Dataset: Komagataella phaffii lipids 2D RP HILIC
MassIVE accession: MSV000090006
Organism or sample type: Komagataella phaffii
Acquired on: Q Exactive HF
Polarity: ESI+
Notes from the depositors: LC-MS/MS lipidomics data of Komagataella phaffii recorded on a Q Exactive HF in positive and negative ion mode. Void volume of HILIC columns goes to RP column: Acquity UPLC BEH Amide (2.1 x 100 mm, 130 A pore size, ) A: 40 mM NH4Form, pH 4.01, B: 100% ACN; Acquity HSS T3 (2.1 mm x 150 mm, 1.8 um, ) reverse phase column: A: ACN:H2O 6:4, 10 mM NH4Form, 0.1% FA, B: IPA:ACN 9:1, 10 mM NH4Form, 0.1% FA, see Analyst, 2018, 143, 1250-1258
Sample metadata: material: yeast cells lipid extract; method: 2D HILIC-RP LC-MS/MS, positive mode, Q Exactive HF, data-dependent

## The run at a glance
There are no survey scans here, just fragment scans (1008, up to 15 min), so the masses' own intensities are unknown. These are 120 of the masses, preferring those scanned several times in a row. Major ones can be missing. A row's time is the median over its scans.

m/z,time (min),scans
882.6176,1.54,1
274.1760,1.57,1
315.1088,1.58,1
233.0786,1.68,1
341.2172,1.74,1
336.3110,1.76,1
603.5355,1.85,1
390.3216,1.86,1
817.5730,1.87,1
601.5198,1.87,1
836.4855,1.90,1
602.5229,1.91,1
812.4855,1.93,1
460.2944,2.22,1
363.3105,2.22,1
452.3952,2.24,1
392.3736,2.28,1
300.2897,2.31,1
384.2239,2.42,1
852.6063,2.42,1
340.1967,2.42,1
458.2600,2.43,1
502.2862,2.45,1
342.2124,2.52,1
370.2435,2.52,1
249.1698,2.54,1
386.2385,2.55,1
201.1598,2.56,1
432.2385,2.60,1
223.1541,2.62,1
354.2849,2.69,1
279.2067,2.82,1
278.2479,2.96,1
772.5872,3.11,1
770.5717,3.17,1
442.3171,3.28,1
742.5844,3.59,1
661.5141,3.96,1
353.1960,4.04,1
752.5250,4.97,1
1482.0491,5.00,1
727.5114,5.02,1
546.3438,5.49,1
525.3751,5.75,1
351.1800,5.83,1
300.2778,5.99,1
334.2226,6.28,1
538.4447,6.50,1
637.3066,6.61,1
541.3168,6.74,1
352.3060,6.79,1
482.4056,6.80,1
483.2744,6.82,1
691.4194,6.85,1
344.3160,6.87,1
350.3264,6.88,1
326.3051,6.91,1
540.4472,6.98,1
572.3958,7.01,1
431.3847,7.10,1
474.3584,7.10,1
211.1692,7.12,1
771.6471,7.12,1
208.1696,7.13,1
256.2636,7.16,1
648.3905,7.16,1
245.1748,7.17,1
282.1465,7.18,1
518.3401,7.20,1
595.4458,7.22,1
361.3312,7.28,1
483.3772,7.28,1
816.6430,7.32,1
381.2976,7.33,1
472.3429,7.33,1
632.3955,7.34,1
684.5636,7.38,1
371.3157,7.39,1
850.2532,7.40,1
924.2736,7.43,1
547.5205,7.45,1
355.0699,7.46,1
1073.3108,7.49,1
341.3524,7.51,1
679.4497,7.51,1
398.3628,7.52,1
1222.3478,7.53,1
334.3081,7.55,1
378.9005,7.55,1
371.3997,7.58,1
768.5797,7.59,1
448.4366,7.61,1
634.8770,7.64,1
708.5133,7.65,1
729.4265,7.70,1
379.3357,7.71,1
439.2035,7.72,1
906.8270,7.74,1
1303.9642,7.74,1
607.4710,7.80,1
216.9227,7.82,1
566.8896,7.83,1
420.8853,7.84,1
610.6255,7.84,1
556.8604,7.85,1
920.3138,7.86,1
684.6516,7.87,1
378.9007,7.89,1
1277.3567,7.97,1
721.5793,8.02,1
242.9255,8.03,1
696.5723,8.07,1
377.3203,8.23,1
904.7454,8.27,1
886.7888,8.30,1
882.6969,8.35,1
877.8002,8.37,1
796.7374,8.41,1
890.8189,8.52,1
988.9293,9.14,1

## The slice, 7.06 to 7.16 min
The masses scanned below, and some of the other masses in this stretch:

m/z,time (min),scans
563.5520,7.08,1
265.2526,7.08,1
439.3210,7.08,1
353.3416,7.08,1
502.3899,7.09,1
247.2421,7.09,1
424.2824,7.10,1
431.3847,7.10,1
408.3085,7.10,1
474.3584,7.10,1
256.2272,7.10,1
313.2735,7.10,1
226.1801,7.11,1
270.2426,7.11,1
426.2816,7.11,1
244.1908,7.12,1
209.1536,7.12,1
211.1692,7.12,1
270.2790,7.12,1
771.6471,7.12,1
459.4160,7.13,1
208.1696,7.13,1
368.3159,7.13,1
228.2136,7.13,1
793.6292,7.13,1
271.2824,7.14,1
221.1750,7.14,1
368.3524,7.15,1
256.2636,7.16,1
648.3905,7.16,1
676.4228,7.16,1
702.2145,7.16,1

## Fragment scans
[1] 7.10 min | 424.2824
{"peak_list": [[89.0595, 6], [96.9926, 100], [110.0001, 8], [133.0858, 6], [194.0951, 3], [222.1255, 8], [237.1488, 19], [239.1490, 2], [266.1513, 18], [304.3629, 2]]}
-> Ranked ion formulas (unconfirmed): C20H43NO6P+ 0.55. The first would be C20H42NO6P as [M+H]+. If C20H43NO6P+: assigned ions: 266.1513 C11H25NO4P+, 222.1255 C9H21NO3P+, 133.0858 C6H13O3+, 110.0001 CH5NO3P+, 96.9926 C4HO3+, 89.0595 C4H9O2+.

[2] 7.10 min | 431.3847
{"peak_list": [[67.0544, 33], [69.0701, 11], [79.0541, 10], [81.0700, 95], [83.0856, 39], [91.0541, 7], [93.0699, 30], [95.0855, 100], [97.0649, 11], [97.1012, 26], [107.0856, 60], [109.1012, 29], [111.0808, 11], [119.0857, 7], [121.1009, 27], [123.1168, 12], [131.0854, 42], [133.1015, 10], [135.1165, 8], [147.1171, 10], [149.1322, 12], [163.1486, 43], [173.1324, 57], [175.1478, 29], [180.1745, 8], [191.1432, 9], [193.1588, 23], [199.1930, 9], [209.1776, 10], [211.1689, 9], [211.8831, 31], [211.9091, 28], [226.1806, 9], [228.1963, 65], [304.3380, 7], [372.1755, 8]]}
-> Ranked ion formulas (unconfirmed): C24H51N2O4+ 0.57. If C24H51N2O4+: fragment formulas: 228.1963 C13H26NO2+, 226.1806 C13H24NO2+, 211.1689 C13H23O2+, 193.1588 C13H21O+, 191.1432 C13H19O+, 180.1745 C12H22N+, 175.1478 C13H19+, 173.1324 C13H17+, 163.1486 C12H19+, 149.1322 C11H17+, 147.1171 C11H15+, 135.1165 C10H15+, 133.1015 C10H13+, 131.0854 C10H11+, 123.1168 C9H15+, 121.1009 C9H13+, 119.0857 C9H11+, 111.0808 C7H11O+, 109.1012 C8H13+, 107.0856 C8H11+, 97.1012 C7H13+, 97.0649 C6H9O+, 95.0855 C7H11+, 93.0699 C7H9+, 91.0541 C7H7+, 83.0856 C6H11+, 81.0700 C6H9+, 79.0541 C6H7+, 69.0701 C5H9+, 67.0544 C5H7+.

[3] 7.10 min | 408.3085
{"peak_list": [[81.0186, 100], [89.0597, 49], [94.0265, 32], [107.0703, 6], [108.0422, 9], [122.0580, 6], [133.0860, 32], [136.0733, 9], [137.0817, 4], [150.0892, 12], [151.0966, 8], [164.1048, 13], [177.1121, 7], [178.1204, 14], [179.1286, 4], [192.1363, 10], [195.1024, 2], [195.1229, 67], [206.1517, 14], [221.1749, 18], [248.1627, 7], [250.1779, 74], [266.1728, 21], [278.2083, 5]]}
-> Ion formula probably C22H43NNaO4+. (p = 0.67).
Fragment ions: 94.0265 C3H5NNaO+; 107.0703 C4H11O3+; 108.0422 C4H7NNaO+; 122.0580 C5H9NNaO+; 136.0733 C6H11NNaO+; 150.0892 C7H13NNaO+; 151.0966 C6H15O4+; 164.1048 C8H15NNaO+; 178.1204 C9H17NNaO+; 192.1363 C10H19NNaO+; 206.1517 C11H21NNaO+; 221.1749 C11H25O4+; 248.1627 C13H23NNaO2+; 250.1779 C13H25NNaO2+; 266.1728 C13H25NNaO3+; 278.2083 C15H29NNaO2+

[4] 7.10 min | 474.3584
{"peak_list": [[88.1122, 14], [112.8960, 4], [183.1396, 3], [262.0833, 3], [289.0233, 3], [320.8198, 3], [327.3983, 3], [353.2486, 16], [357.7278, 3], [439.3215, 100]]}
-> Ion C29H48NO4+, likely [M+NH4]+ of C29H44O4; structure open. (p = 0.92).
Fragment ions: 439.3215 C29H43O3+ (H2O + NH3 lost)

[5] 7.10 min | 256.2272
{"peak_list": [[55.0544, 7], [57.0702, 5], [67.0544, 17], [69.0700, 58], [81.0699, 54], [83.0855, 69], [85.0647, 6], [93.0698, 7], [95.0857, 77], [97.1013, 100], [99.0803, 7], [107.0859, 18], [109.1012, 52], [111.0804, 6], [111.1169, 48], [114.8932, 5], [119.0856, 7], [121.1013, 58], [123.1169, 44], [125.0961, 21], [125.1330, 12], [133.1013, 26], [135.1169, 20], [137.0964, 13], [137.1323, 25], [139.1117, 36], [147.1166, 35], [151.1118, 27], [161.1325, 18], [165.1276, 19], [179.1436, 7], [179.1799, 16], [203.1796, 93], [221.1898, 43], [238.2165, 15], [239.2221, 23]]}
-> Composition C15H30NO2+; not identified further. (p = 0.99).
Fragment ions: 55.0544 C4H7+; 57.0702 C4H9+; 67.0544 C5H7+; 69.0700 C5H9+; 81.0699 C6H9+; 83.0855 C6H11+; 85.0647 C5H9O+; 93.0698 C7H9+; 95.0857 C7H11+; 97.1013 C7H13+; 99.0803 C6H11O+; 107.0859 C8H11+; 109.1012 C8H13+; 111.0804 C7H11O+; 111.1169 C8H15+; 119.0856 C9H11+; 121.1013 C9H13+; 123.1169 C9H15+; 125.0961 C8H13O+; 125.1330 C9H17+; 133.1013 C10H13+; 135.1169 C10H15+; 137.0964 C9H13O+; 137.1323 C10H17+; 139.1117 C9H15O+; 161.1325 C12H17+; 179.1436 C12H19O+; 179.1799 C13H23+ (C2H7NO2 lost); 203.1796 C15H23+ (2 H2O + NH3 lost); 221.1898 C15H25O+ (H2O + NH3 lost); 238.2165 C15H28NO+ (H2O lost)

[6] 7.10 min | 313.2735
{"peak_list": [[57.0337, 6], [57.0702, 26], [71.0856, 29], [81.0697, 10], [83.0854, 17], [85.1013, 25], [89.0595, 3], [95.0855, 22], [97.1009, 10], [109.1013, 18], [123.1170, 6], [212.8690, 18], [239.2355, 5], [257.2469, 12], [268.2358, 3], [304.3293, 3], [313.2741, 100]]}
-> Composition C19H37O3+; not identified further. (p = 1.00). Likely class: Glycerolipids.
Fragment ions: 57.0337 C3H5O+; 57.0702 C4H9+; 71.0856 C5H11+; 81.0697 C6H9+; 83.0854 C6H11+; 85.1013 C6H13+; 95.0855 C7H11+; 97.1009 C7H13+; 109.1013 C8H13+; 123.1170 C9H15+; 257.2469 C16H33O2+ (C3H4O lost); 313.2741 precursor

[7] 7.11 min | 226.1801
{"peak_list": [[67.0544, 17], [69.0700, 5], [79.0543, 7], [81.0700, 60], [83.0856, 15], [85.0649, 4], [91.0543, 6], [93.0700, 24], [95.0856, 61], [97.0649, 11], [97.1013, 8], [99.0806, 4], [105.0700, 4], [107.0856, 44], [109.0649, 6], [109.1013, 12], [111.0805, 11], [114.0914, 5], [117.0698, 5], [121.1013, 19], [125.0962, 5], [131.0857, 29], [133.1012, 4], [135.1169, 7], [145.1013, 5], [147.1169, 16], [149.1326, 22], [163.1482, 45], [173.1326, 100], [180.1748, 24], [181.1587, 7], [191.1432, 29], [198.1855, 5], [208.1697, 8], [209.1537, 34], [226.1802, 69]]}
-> Composition C13H24NO2+; not identified further. (p = 0.99).
Fragment ions: 67.0544 C5H7+; 69.0700 C5H9+; 79.0543 C6H7+; 81.0700 C6H9+; 83.0856 C6H11+; 85.0649 C5H9O+; 91.0543 C7H7+; 93.0700 C7H9+; 95.0856 C7H11+; 97.0649 C6H9O+; 97.1013 C7H13+; 105.0700 C8H9+; 107.0856 C8H11+; 109.0649 C7H9O+; 109.1013 C8H13+; 111.0805 C7H11O+; 114.0914 C6H12NO+; 117.0698 C9H9+; 121.1013 C9H13+; 125.0962 C8H13O+; 131.0857 C10H11+; 135.1169 C10H15+ (C3H9NO2 lost); 145.1013 C11H13+; 147.1169 C11H15+; 149.1326 C11H17+ (C2H7NO2 lost); 163.1482 C12H19+ (CH5NO2 lost); 173.1326 C13H17+ (2 H2O + NH3 lost); 180.1748 C12H22N+ (CH2O2 lost); 181.1587 C12H21O+ (CH3NO lost); 191.1432 C13H19O+ (H2O + NH3 lost); 198.1855 C12H24NO+ (CO lost); 208.1697 C13H22NO+ (H2O lost); 209.1537 C13H21O2+ (NH3 lost); 226.1802 precursor

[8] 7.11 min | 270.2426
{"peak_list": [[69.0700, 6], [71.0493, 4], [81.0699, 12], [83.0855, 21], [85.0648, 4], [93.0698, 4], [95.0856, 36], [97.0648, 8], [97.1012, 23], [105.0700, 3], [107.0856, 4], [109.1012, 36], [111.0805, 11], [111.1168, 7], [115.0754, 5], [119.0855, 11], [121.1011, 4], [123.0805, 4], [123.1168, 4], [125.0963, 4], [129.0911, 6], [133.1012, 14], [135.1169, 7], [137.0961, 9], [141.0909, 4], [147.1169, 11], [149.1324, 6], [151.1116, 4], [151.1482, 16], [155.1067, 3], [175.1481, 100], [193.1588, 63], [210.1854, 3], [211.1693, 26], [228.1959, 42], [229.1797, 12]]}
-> Composition C16H32NO2+; not identified further. (p = 0.90).
Fragment ions: 69.0700 C5H9+; 81.0699 C6H9+; 83.0855 C6H11+; 93.0698 C7H9+; 95.0856 C7H11+; 97.0648 C6H9O+; 97.1012 C7H13+; 107.0856 C8H11+; 109.1012 C8H13+; 111.0805 C7H11O+; 111.1168 C8H15+; 115.0754 C6H11O2+; 119.0855 C9H11+; 129.0911 C7H13O2+; 133.1012 C10H13+; 135.1169 C10H15+; 137.0961 C9H13O+; 141.0909 C8H13O2+; 147.1169 C11H15+; 151.1482 C11H19+; 175.1481 C13H19+; 193.1588 C13H21O+; 211.1693 C13H23O2+ (C3H9N lost); 228.1959 C13H26NO2+ (C3H6 lost)

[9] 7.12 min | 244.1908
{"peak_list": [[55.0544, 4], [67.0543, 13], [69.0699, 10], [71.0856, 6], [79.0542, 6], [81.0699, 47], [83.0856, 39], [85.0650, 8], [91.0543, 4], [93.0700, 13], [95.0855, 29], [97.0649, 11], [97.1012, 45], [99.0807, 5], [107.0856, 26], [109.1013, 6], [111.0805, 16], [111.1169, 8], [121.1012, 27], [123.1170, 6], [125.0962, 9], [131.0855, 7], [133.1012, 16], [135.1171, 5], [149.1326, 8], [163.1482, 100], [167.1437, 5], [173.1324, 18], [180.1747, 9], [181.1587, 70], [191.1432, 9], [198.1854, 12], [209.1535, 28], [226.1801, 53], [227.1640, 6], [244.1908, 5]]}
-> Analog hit: Brassylic acid | O=C(O)CCCCCCCCCCCC(=O)O | [M+H]+ | delta -0.9840 | +HN -O. So [M+H]+ of C13H25NO3. Reads as O replaced by NH (such as acid to amide). The scaffold is a hypothesis.
Fragment ions: 55.0544 C4H7+; 67.0543 C5H7+; 69.0699 C5H9+; 71.0856 C5H11+; 79.0542 C6H7+; 81.0699 C6H9+; 83.0856 C6H11+; 85.0650 C5H9O+; 91.0543 C7H7+; 93.0700 C7H9+; 95.0855 C7H11+; 97.0649 C6H9O+; 97.1012 C7H13+; 107.0856 C8H11+; 109.1013 C8H13+; 111.0805 C7H11O+; 121.1012 C9H13+; 123.1170 C9H15+; 125.0962 C8H13O+; 131.0855 C10H11+; 135.1171 C10H15+; 149.1326 C11H17+; 163.1482 C12H19+; 173.1324 C13H17+; 180.1747 C12H22N+ (CH2O2 + H2O lost); 181.1587 C12H21O+ (CH5NO2 lost); 191.1432 C13H19O+ (2 H2O + NH3 lost); 198.1854 C12H24NO+ (CH2O2 lost); 209.1535 C13H21O2+ (H2O + NH3 lost); 226.1801 C13H24NO2+ (H2O lost); 227.1640 C13H23O3+ (NH3 lost); 244.1908 precursor

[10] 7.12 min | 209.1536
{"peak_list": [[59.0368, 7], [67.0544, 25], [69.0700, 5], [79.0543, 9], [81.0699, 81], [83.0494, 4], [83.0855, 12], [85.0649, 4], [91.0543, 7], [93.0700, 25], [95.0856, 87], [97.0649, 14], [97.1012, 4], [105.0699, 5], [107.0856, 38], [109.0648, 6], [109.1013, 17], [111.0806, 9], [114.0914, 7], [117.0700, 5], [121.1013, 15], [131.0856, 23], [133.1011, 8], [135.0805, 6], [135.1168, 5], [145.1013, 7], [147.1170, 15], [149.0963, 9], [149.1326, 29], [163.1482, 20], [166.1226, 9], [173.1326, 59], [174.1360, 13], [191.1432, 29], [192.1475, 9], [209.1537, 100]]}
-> Composition C13H21O2+; not identified further. (p = 1.00).
Fragment ions: 67.0544 C5H7+; 69.0700 C5H9+; 79.0543 C6H7+; 81.0699 C6H9+; 83.0494 C5H7O+; 83.0855 C6H11+; 85.0649 C5H9O+; 91.0543 C7H7+; 93.0700 C7H9+; 95.0856 C7H11+; 97.0649 C6H9O+; 97.1012 C7H13+; 105.0699 C8H9+; 107.0856 C8H11+; 109.0648 C7H9O+; 109.1013 C8H13+; 111.0806 C7H11O+ (C6H10O lost); 121.1013 C9H13+ (C4H8O2 lost); 131.0856 C10H11+; 133.1011 C10H13+ (C3H8O2 lost); 135.0805 C9H11O+ (C4H10O lost); 135.1168 C10H15+ (C3H6O2 lost); 145.1013 C11H13+; 147.1170 C11H15+ (C2H6O2 lost); 149.0963 C10H13O+ (C3H8O lost); 149.1326 C11H17+ (C2H4O2 lost); 163.1482 C12H19+ (CH2O2 lost); 173.1326 C13H17+ (2 H2O lost); 191.1432 C13H19O+ (H2O lost); 209.1537 precursor

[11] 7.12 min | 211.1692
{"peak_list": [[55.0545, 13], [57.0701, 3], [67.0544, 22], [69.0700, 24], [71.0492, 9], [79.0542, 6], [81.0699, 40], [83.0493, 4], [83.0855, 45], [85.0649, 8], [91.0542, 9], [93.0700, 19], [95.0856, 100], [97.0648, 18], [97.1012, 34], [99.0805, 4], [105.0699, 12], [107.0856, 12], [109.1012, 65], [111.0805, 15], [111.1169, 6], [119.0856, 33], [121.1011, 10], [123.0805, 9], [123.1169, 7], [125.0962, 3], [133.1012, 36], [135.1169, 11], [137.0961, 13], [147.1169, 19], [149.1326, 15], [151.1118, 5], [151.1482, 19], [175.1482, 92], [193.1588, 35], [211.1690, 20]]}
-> Composition C13H23O2+; not identified further. (p = 1.00).
Fragment ions: 55.0545 C4H7+; 67.0544 C5H7+; 69.0700 C5H9+; 71.0492 C4H7O+; 79.0542 C6H7+; 81.0699 C6H9+; 83.0493 C5H7O+; 83.0855 C6H11+; 85.0649 C5H9O+; 91.0542 C7H7+; 93.0700 C7H9+; 95.0856 C7H11+; 97.0648 C6H9O+; 97.1012 C7H13+; 99.0805 C6H11O+; 105.0699 C8H9+; 107.0856 C8H11+; 109.1012 C8H13+; 111.0805 C7H11O+; 111.1169 C8H15+; 121.1011 C9H13+ (C4H10O2 lost); 123.0805 C8H11O+ (C5H12O lost); 123.1169 C9H15+ (C4H8O2 lost); 133.1012 C10H13+; 135.1169 C10H15+ (C3H8O2 lost); 137.0961 C9H13O+ (C4H10O lost); 147.1169 C11H15+; 149.1326 C11H17+ (C2H6O2 lost); 151.1118 C10H15O+ (C3H8O lost); 151.1482 C11H19+ (C2H4O2 lost); 175.1482 C13H19+ (2 H2O lost); 193.1588 C13H21O+ (H2O lost); 211.1690 precursor

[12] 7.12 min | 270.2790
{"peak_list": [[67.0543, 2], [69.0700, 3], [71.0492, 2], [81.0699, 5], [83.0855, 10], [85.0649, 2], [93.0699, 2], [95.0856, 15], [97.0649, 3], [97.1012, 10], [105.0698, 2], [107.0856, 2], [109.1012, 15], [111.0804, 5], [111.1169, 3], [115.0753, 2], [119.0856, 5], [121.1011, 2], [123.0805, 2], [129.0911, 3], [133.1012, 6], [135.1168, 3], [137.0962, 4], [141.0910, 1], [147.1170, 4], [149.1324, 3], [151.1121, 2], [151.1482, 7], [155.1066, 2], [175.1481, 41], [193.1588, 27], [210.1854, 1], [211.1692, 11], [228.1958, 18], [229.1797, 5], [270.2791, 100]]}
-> Small ions: 111.1169 C8H15+, 97.1012 C7H13+, 83.0855 C6H11+, 69.0700 C5H9+.

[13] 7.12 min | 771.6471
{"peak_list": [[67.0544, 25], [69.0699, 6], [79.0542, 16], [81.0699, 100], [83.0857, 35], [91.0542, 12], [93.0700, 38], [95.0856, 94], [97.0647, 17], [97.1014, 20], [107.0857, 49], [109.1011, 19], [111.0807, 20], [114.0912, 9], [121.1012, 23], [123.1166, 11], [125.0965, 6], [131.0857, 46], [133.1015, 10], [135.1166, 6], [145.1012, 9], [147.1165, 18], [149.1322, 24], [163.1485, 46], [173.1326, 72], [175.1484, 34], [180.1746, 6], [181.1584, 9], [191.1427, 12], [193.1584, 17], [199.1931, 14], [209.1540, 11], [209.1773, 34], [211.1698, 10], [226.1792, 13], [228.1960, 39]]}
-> Small ions: 173.1326 C13H17+, 163.1485 C12H19+, 149.1322 C11H17+, 147.1165 C11H15+, 145.1012 C11H13+, 135.1166 C10H15+, 133.1015 C10H13+, 131.0857 C10H11+, 125.0965 C8H13O+, 123.1166 C9H15+, 121.1012 C9H13+, 111.0807 C7H11O+, 109.1011 C8H13+, 107.0857 C8H11+, 97.1014 C7H13+, 95.0856 C7H11+, 93.0700 C7H9+, 91.0542 C7H7+, 83.0857 C6H11+, 81.0699 C6H9+, 79.0542 C6H7+, 69.0699 C5H9+, 67.0544 C5H7+.

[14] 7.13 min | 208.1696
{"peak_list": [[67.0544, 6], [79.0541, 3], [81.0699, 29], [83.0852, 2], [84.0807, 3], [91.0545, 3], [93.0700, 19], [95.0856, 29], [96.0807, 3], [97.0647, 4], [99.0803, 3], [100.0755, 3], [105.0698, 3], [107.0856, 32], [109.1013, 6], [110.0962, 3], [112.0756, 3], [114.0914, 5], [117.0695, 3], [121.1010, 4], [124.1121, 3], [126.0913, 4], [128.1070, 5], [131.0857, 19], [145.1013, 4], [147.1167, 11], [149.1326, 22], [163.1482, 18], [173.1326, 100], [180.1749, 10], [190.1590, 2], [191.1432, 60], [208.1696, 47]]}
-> Elutes with scan 9, and the two masses fit one molecule, C13H25NO3, as [M+H]+ there and [M+H-2H2O]+ here. So this ion is probably C13H22NO+.
Fragment ions: 67.0544 C5H7+; 81.0699 C6H9+; 93.0700 C7H9+; 95.0856 C7H11+; 107.0856 C8H11+; 109.1013 C8H13+ (C5H9NO lost); 114.0914 C6H12NO+ (C7H10 lost); 121.1010 C9H13+ (C4H9NO lost); 128.1070 C7H14NO+ (C6H8 lost); 131.0857 C10H11+; 145.1013 C11H13+; 147.1167 C11H15+ (C2H7NO lost); 149.1326 C11H17+ (C2H5NO lost); 163.1482 C12H19+ (CH3NO lost); 173.1326 C13H17+ (H2O + NH3 lost); 180.1749 C12H22N+ (CO lost); 191.1432 C13H19O+ (NH3 lost); 208.1696 precursor

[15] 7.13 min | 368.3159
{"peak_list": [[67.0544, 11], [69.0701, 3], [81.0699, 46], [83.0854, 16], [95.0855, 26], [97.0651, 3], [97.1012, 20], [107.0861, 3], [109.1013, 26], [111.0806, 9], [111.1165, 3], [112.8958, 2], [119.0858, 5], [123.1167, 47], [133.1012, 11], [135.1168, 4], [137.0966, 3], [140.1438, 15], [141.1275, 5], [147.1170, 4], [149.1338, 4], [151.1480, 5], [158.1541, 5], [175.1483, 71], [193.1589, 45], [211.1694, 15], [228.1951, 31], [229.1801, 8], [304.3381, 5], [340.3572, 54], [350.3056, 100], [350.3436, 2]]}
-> Composition C22H42NO3+; not identified further. (p = 0.98).
Fragment ions: 67.0544 C5H7+; 81.0699 C6H9+; 83.0854 C6H11+; 95.0855 C7H11+; 97.1012 C7H13+; 109.1013 C8H13+; 111.0806 C7H11O+; 119.0858 C9H11+; 123.1167 C9H15+; 133.1012 C10H13+; 135.1168 C10H15+; 140.1438 C9H18N+; 141.1275 C9H17O+; 147.1170 C11H15+; 151.1480 C11H19+; 158.1541 C9H20NO+; 175.1483 C13H19+; 193.1589 C13H21O+; 211.1694 C13H23O2+; 228.1951 C13H26NO2+; 229.1801 C13H25O3+; 350.3056 C22H40NO2+ (H2O lost)

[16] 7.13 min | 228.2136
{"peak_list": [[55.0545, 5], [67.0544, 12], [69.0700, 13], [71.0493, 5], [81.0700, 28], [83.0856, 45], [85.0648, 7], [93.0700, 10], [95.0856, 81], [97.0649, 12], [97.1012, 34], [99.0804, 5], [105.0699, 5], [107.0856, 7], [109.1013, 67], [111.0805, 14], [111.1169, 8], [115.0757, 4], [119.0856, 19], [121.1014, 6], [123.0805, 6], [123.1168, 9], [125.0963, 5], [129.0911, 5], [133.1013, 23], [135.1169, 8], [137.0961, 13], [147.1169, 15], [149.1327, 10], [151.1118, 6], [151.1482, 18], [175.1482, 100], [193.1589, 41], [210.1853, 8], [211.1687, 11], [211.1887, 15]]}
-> Unassigned.

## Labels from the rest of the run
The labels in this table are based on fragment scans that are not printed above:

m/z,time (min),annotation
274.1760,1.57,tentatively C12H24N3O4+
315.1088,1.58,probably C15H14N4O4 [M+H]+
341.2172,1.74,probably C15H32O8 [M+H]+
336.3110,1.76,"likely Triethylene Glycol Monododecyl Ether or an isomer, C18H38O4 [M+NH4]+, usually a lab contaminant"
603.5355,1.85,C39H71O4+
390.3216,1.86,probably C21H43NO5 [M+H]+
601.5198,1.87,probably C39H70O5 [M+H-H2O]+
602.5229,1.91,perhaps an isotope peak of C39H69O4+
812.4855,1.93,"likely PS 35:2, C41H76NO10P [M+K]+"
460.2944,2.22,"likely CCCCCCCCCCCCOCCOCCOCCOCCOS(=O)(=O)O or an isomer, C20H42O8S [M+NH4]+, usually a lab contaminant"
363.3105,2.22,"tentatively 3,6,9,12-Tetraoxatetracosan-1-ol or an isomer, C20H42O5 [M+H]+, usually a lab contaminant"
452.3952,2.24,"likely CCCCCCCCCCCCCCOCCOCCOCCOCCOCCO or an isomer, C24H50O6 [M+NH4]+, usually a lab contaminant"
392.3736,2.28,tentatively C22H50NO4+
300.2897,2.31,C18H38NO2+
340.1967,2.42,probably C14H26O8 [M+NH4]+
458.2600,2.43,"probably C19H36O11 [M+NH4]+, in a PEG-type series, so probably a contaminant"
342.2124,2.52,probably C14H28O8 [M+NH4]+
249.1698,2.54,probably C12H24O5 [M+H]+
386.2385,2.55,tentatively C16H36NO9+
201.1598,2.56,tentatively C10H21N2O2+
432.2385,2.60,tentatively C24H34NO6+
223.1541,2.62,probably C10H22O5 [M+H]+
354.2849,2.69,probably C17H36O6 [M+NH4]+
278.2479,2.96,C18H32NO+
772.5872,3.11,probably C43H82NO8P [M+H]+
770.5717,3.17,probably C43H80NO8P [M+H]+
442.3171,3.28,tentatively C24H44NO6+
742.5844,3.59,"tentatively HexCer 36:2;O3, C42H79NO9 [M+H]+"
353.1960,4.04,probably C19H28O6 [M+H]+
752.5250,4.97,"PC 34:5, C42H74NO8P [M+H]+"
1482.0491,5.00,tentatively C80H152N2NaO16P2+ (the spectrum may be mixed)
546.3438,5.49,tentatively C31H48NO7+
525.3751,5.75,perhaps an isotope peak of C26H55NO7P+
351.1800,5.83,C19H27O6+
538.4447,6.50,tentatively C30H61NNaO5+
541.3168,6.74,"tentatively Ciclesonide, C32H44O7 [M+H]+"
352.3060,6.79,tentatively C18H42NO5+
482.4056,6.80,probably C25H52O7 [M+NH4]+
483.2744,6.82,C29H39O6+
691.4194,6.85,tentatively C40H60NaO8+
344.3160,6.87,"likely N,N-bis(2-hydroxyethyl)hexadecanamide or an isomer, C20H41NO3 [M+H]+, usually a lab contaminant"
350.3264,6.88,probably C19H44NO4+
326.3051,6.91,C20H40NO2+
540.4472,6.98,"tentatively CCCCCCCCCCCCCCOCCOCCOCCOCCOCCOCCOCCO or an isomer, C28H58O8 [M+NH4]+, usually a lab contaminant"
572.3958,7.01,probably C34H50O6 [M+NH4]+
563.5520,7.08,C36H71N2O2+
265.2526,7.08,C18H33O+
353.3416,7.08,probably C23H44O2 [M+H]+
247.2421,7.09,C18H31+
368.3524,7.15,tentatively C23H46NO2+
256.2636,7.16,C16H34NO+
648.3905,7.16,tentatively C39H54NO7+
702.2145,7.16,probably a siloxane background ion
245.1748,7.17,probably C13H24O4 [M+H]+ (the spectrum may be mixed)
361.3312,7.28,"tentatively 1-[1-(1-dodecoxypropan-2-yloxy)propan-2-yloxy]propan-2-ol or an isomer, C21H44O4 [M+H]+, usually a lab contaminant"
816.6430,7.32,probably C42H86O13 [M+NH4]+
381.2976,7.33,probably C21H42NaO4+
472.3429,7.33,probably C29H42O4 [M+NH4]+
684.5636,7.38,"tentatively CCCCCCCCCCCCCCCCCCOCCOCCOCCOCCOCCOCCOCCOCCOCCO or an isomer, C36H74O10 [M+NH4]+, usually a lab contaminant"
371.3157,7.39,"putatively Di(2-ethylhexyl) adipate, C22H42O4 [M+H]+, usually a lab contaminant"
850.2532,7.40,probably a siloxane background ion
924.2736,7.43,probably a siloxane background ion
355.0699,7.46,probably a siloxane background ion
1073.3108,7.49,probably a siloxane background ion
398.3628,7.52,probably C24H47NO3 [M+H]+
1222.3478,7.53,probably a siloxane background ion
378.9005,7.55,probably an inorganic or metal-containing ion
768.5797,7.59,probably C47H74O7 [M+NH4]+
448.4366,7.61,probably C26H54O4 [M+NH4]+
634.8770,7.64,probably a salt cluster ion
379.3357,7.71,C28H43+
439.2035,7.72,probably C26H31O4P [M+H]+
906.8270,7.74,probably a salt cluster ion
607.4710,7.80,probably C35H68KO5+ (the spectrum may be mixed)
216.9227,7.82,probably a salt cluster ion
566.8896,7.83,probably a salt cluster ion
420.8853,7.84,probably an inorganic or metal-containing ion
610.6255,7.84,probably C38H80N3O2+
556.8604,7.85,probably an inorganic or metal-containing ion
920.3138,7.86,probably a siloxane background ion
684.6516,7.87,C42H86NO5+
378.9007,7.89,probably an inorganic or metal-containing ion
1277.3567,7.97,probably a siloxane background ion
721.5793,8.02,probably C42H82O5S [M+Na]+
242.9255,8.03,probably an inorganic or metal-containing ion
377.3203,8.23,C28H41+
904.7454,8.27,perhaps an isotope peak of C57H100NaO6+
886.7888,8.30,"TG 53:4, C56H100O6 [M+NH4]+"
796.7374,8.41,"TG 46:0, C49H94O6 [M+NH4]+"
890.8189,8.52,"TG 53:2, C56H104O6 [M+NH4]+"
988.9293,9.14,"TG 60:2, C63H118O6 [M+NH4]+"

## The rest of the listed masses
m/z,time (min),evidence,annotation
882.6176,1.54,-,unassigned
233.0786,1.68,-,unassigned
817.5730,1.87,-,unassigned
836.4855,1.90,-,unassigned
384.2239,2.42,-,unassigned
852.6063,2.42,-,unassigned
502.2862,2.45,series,"probably a PEG-type polymer or detergent, in a series 44.026 Da apart in neutral mass"
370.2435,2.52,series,"probably a PEG-type polymer or detergent, in a series 44.026 Da apart in neutral mass"
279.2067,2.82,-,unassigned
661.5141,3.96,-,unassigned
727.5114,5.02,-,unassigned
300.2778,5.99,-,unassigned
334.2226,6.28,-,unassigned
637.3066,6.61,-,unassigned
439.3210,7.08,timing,probably [M+H-H2O]+ of the molecule that gives 474.3584 (C29H44O4)
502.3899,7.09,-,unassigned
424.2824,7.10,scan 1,unassigned
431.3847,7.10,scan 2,unassigned
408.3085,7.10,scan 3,tentatively C22H43NNaO4+
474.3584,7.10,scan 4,probably C29H44O4 [M+NH4]+
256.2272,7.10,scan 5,C15H30NO2+
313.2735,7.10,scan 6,C19H37O3+
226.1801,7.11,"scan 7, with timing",probably [M+H-H2O]+ of the molecule that gives 244.1908 (C13H25NO3)
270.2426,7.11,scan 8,C16H32NO2+
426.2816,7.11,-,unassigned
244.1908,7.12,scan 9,probably C13H25NO3 [M+H]+
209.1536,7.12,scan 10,C13H21O2+
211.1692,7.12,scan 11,C13H23O2+
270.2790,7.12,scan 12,unassigned
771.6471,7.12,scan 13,unassigned
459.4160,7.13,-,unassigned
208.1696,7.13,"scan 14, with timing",probably [M+H-2H2O]+ of the molecule that gives 244.1908 (C13H25NO3)
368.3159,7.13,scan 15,C22H42NO3+
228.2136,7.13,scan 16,unassigned
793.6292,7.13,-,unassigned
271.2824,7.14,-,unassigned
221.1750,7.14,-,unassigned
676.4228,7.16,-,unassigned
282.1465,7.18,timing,probably [M+K]+ of the molecule that gives 244.1908 (C13H25NO3)
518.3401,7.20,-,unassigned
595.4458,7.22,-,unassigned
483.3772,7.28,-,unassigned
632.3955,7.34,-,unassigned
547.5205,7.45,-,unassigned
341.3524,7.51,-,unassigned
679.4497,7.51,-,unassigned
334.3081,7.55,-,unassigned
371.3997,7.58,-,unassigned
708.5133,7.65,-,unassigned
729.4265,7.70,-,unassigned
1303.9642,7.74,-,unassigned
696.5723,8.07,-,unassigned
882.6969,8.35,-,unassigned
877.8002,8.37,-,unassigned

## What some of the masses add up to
- At 7.10 min, 2 masses probably come from one molecule, C29H44O4: 474.3584 [M+NH4]+ and 439.3210 [M+H-H2O]+.
- At 7.12 min, 4 masses probably come from one molecule, C13H25NO3: 244.1908 [M+H]+, 282.1465 [M+K]+, 226.1801 [M+H-H2O]+ and 208.1696 [M+H-2H2O]+.